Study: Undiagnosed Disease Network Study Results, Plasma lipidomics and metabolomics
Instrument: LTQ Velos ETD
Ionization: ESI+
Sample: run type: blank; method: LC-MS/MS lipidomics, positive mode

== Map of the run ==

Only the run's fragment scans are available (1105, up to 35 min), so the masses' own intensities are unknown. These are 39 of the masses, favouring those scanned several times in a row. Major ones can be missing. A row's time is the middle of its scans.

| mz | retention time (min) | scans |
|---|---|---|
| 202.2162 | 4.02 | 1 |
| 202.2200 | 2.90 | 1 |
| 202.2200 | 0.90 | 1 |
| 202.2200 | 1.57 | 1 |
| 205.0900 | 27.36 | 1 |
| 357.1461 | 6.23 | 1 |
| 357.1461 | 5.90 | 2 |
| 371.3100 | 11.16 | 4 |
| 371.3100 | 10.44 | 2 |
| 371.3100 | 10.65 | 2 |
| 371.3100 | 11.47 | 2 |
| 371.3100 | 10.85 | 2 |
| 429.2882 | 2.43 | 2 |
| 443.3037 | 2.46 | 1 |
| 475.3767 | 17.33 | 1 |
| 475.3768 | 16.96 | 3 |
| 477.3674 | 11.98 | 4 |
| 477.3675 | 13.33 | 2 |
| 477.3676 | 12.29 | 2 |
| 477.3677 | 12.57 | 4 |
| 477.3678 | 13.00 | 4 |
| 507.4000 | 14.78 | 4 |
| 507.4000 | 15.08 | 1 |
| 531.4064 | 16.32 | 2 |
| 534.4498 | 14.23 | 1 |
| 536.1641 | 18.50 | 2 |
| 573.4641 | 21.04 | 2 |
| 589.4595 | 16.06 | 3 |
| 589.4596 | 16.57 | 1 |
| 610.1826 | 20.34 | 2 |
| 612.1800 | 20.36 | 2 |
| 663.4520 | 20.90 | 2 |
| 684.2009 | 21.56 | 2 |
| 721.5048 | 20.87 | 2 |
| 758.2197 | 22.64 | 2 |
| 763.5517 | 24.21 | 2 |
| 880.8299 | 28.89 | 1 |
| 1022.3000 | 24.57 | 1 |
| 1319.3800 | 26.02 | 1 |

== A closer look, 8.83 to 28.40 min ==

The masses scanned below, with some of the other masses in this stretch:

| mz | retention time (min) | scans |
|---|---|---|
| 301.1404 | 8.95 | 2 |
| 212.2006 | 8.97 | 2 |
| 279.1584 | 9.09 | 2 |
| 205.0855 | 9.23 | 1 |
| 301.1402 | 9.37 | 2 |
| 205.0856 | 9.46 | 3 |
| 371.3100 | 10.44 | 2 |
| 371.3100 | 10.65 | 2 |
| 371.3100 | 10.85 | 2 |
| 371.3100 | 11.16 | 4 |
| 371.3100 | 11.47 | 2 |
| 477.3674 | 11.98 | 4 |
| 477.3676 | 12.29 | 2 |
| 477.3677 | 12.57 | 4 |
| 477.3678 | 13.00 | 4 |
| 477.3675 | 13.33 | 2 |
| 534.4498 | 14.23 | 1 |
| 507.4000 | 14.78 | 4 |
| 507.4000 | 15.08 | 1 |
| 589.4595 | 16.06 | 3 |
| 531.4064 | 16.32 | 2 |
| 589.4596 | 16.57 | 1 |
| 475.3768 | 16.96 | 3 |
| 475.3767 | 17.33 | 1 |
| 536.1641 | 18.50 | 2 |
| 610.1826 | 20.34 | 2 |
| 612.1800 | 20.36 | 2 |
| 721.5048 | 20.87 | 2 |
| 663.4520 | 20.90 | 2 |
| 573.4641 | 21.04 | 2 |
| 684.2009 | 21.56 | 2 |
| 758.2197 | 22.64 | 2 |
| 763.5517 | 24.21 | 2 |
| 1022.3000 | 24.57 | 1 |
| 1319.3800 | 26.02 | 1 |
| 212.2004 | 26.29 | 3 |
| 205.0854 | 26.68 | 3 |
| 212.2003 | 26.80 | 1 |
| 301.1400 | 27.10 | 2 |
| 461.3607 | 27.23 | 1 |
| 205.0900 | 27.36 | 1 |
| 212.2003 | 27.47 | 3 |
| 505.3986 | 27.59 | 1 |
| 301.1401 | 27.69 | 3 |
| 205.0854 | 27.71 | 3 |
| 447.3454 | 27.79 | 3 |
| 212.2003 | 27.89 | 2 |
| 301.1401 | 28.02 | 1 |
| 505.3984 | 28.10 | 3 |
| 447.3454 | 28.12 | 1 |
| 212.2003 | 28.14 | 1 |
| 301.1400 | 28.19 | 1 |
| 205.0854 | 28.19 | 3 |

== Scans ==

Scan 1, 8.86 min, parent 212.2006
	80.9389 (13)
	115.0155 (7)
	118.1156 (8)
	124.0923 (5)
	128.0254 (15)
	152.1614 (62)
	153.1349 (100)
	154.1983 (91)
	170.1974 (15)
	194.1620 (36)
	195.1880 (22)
Ion formula probably C13H26NO+. Some main peaks are unassigned, so the spectrum may be mixed.

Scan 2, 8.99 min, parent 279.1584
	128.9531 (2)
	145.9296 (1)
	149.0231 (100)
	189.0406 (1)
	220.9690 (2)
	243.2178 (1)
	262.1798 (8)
C16H23O4+; most likely C16H22O4 as [M+H]+. No structure assigned. Estimated probability 0.98.
Peaks:
m/z 149.0231 C8H5O3+ (C8H18O lost)

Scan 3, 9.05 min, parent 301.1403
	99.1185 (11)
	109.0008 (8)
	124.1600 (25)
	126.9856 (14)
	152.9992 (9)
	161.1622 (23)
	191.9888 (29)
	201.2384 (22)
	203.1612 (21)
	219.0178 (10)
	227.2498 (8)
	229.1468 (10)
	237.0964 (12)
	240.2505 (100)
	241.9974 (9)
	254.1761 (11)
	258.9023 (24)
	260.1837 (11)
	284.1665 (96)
Ion formula probably C16H22NaO4+. A better scan would help confirm this. Some main peaks are unassigned, so the spectrum may be mixed.

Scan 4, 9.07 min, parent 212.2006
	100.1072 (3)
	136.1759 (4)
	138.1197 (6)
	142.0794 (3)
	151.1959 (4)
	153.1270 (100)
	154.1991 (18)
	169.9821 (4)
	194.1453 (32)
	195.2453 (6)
Ion formula probably C13H26NO+. Estimated probability 0.87.
Peaks:
m/z 153.1270 C10H17O+ (C3H9N lost)

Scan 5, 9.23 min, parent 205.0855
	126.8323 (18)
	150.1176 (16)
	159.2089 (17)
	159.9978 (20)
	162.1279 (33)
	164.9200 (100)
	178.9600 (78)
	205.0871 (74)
Ion formula probably C12H13O3+.

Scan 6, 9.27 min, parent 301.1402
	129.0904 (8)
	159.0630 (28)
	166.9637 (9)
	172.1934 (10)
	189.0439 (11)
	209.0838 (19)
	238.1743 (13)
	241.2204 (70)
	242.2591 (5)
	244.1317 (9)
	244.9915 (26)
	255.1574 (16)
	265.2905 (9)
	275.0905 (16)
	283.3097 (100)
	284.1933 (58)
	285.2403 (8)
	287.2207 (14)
Ion formula probably C16H22NaO4+. A better scan would help confirm this. Some main peaks are unassigned, so the spectrum may be mixed.

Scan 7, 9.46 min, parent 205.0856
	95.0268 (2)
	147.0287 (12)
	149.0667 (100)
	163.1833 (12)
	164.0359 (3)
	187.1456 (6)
Ion formula probably C12H13O3+. A better scan would help confirm this. Some main peaks are unassigned, so the spectrum may be mixed.

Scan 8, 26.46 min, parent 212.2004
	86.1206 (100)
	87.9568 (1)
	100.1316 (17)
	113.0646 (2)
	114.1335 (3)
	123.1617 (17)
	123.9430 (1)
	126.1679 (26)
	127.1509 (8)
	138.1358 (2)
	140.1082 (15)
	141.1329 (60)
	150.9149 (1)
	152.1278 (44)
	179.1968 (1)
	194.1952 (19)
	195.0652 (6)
Ion formula probably C13H26NO+. A better scan would help confirm this. Some main peaks are unassigned, so the spectrum may be mixed.

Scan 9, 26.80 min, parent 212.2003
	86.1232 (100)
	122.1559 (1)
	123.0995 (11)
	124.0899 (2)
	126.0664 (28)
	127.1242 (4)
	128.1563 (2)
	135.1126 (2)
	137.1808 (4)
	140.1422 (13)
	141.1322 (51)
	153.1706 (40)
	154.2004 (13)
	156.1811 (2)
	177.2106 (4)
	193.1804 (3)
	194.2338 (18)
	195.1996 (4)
Ion formula probably C13H26NO+. A better scan would help confirm this. Some main peaks are unassigned, so the spectrum may be mixed.

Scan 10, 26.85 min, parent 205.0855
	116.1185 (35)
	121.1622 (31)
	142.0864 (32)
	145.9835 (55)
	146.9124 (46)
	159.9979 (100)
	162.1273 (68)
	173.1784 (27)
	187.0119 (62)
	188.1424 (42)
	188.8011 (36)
Ion formula probably C12H13O3+. A better scan would help confirm this.

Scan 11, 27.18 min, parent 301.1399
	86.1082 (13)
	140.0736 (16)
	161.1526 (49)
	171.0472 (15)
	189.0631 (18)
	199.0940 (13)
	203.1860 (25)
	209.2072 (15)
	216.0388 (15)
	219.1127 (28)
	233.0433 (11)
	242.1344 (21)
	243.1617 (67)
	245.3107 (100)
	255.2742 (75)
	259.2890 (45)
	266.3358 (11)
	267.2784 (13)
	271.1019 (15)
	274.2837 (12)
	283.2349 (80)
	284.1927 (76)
Ion formula C16H22NaO4+; adduct and structure open. This ion alone may not settle the call. Some main peaks are unassigned, so the spectrum may be mixed.

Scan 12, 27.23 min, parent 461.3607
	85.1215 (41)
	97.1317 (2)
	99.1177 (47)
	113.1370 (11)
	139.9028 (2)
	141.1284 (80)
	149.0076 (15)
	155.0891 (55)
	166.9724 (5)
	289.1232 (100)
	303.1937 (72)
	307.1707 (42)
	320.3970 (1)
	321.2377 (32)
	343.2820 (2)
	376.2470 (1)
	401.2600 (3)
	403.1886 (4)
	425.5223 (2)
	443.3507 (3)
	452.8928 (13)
Unassigned.

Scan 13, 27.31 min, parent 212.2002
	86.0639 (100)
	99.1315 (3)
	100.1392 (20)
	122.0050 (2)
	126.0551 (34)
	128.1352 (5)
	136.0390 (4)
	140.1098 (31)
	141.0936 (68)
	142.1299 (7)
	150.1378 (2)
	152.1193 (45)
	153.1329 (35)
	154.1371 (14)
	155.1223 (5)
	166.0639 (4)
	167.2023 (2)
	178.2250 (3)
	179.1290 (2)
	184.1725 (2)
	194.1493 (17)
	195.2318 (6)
Ion formula probably C13H26NO+. Some main peaks are unassigned, so the spectrum may be mixed.

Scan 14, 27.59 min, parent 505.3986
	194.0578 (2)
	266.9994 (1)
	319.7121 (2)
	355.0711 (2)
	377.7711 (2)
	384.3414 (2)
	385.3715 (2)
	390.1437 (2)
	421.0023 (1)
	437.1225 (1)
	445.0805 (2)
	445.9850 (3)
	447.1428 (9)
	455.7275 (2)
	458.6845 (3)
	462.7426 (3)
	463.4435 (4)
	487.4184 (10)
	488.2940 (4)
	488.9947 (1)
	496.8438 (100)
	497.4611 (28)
Ion formula probably C30H53N2O4+. A better scan would help confirm this. Some main peaks are unassigned, so the spectrum may be mixed.

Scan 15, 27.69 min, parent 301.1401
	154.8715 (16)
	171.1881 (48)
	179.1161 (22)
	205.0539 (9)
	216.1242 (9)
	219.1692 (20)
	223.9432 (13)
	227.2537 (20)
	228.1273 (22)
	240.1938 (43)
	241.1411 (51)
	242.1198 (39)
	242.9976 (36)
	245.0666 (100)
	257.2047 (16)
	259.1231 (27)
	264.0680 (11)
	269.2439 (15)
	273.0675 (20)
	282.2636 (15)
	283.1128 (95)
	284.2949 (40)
Ion formula probably C16H22NaO4+. A better scan would help confirm this.

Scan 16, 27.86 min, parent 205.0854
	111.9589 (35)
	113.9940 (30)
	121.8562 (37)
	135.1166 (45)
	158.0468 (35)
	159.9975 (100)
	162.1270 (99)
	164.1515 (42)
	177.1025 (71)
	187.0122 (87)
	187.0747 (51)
Ion formula C12H13O3+; adduct and structure open. A better scan would help confirm this.

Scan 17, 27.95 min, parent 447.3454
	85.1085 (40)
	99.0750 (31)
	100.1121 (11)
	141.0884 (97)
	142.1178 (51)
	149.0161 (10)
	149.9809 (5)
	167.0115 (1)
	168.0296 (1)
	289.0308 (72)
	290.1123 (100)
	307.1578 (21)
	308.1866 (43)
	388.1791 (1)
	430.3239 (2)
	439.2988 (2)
Ion formula probably C28H47O4+. A better scan would help confirm this. Some main peaks are unassigned, so the spectrum may be mixed.

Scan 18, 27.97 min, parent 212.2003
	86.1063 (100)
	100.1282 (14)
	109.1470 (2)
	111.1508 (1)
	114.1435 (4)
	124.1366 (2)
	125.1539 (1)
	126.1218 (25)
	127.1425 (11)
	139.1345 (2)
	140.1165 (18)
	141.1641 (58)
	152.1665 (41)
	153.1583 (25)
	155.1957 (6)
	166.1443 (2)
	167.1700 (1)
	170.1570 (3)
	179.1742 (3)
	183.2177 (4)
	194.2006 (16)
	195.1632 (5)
Ion formula probably C13H26NO+. A better scan would help confirm this. Some main peaks are unassigned, so the spectrum may be mixed.

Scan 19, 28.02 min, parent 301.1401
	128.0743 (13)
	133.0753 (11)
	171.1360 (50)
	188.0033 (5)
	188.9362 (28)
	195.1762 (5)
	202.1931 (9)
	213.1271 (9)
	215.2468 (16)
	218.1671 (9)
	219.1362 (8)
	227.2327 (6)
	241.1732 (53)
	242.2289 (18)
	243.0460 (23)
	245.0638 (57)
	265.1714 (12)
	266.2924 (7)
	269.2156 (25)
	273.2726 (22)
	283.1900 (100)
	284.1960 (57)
Ion formula probably C16H22NaO4+. A better scan would help confirm this.

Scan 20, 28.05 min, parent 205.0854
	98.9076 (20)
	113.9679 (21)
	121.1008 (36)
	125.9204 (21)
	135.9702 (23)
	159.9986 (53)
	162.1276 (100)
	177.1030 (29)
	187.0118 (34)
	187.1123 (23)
Ion formula probably C12H13O3+. A better scan would help confirm this.

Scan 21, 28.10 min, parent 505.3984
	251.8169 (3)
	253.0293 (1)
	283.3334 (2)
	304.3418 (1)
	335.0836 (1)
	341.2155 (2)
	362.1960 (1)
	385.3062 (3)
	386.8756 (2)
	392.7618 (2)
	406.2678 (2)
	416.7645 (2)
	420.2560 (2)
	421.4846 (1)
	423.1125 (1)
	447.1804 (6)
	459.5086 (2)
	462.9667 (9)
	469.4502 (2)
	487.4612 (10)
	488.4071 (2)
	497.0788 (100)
Ion formula probably C30H53N2O4+. A better scan would help confirm this. Some main peaks are unassigned, so the spectrum may be mixed.

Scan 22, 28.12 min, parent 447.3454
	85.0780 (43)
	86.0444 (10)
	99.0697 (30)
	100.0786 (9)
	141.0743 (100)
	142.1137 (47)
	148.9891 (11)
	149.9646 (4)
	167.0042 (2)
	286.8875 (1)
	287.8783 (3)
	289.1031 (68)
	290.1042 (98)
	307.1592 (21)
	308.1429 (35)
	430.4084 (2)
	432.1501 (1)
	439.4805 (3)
Ion formula probably C28H47O4+. A better scan would help confirm this. Some main peaks are unassigned, so the spectrum may be mixed.

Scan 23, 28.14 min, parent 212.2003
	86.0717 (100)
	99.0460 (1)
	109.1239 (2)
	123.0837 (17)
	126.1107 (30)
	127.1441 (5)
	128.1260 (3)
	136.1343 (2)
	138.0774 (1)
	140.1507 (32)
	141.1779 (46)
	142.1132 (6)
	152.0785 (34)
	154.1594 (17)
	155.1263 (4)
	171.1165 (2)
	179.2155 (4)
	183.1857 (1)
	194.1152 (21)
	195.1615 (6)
Ion formula probably C13H26NO+. Some main peaks are unassigned, so the spectrum may be mixed.

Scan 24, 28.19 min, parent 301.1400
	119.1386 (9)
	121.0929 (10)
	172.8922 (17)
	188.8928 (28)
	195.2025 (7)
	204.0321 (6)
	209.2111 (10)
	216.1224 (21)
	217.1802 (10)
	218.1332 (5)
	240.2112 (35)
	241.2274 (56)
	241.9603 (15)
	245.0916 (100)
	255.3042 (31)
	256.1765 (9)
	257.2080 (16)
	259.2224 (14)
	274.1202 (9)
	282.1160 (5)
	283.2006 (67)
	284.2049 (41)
Ion formula probably C16H22NaO4+. A better scan would help confirm this.

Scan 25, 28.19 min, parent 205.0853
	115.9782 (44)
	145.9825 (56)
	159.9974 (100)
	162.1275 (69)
Ion formula C12H13O3+; adduct and structure open. A better scan would help confirm this.

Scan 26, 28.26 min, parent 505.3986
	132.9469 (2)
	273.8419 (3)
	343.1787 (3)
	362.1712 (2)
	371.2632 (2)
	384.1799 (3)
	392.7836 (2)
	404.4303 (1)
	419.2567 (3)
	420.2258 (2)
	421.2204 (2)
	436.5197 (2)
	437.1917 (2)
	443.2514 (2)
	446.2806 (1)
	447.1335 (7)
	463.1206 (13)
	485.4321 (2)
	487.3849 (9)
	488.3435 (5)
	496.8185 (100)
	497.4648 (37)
Ion formula probably C30H53N2O4+. A better scan would help confirm this. Some main peaks are unassigned, so the spectrum may be mixed.

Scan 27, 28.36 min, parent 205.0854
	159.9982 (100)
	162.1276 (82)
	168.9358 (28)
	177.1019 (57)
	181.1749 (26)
Ion formula C12H13O3+; adduct and structure open. A better scan would help confirm this.

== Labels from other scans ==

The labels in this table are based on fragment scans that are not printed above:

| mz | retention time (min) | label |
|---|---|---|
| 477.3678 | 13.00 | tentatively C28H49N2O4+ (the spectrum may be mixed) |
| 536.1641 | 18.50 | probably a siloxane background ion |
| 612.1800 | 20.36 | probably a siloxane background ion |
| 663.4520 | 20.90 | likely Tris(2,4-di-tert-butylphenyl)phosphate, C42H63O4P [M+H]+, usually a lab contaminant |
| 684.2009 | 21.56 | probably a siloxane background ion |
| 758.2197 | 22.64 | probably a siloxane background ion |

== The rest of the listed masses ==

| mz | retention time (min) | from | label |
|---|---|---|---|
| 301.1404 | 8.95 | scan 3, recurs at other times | tentatively C16H22NaO4+ (the spectrum may be mixed) (perhaps background, or a peak's tail) |
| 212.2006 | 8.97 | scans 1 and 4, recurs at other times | tentatively C13H26NO+ (the spectrum may be mixed) (perhaps background, or a peak's tail) |
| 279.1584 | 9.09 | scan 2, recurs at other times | probably C16H22O4 [M+H]+ (perhaps background, or a peak's tail) |
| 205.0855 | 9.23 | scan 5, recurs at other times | tentatively C12H13O3+ (perhaps background, or a peak's tail) |
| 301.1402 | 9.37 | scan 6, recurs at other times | tentatively C16H22NaO4+ (the spectrum may be mixed) (perhaps background, or a peak's tail) |
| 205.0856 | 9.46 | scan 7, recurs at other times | tentatively C12H13O3+ (the spectrum may be mixed) (perhaps background, or a peak's tail) |
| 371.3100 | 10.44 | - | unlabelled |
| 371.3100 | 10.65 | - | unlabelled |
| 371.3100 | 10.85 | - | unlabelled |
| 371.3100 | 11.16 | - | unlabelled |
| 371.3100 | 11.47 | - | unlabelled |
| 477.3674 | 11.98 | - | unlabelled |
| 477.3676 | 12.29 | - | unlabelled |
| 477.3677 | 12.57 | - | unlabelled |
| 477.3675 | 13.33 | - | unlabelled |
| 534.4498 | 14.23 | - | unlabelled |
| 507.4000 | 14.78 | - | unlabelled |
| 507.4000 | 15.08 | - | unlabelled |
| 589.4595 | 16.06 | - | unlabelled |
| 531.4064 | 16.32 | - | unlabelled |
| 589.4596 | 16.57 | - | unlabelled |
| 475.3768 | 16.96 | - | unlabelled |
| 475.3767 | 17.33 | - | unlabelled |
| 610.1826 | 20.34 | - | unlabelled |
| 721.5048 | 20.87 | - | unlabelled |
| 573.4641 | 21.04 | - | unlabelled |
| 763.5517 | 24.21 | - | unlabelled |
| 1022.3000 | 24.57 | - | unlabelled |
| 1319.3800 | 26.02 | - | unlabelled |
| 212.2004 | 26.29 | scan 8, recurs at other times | tentatively C13H26NO+ (the spectrum may be mixed) (perhaps background, or a peak's tail) |
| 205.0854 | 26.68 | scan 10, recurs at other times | tentatively C12H13O3+ (perhaps background, or a peak's tail) |
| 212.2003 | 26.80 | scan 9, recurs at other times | tentatively C13H26NO+ (the spectrum may be mixed) (perhaps background, or a peak's tail) |
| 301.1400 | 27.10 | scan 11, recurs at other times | probably C16H22NaO4+ (the spectrum may be mixed) (perhaps background, or a peak's tail) |
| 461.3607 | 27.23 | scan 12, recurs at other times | unlabelled (perhaps background, or a peak's tail) |
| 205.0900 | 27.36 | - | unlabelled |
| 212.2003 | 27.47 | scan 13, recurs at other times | tentatively C13H26NO+ (the spectrum may be mixed) (perhaps background, or a peak's tail) |
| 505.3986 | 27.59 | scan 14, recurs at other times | tentatively C30H53N2O4+ (the spectrum may be mixed) (perhaps background, or a peak's tail) |
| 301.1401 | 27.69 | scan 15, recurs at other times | tentatively C16H22NaO4+ (perhaps background, or a peak's tail) |
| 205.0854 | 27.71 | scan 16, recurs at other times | probably C12H13O3+ (perhaps background, or a peak's tail) |
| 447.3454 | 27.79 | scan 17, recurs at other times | tentatively C28H47O4+ (the spectrum may be mixed) (perhaps background, or a peak's tail) |
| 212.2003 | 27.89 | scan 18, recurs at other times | tentatively C13H26NO+ (the spectrum may be mixed) (perhaps background, or a peak's tail) |
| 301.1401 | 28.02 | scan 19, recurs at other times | tentatively C16H22NaO4+ (perhaps background, or a peak's tail) |
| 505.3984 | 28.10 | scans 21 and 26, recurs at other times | tentatively C30H53N2O4+ (the spectrum may be mixed) (perhaps background, or a peak's tail) |
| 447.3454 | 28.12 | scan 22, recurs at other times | tentatively C28H47O4+ (the spectrum may be mixed) (perhaps background, or a peak's tail) |
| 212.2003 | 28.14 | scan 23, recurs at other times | tentatively C13H26NO+ (the spectrum may be mixed) (perhaps background, or a peak's tail) |
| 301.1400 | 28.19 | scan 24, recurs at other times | tentatively C16H22NaO4+ (perhaps background, or a peak's tail) |
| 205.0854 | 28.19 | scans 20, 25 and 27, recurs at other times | tentatively C12H13O3+ (perhaps background, or a peak's tail) |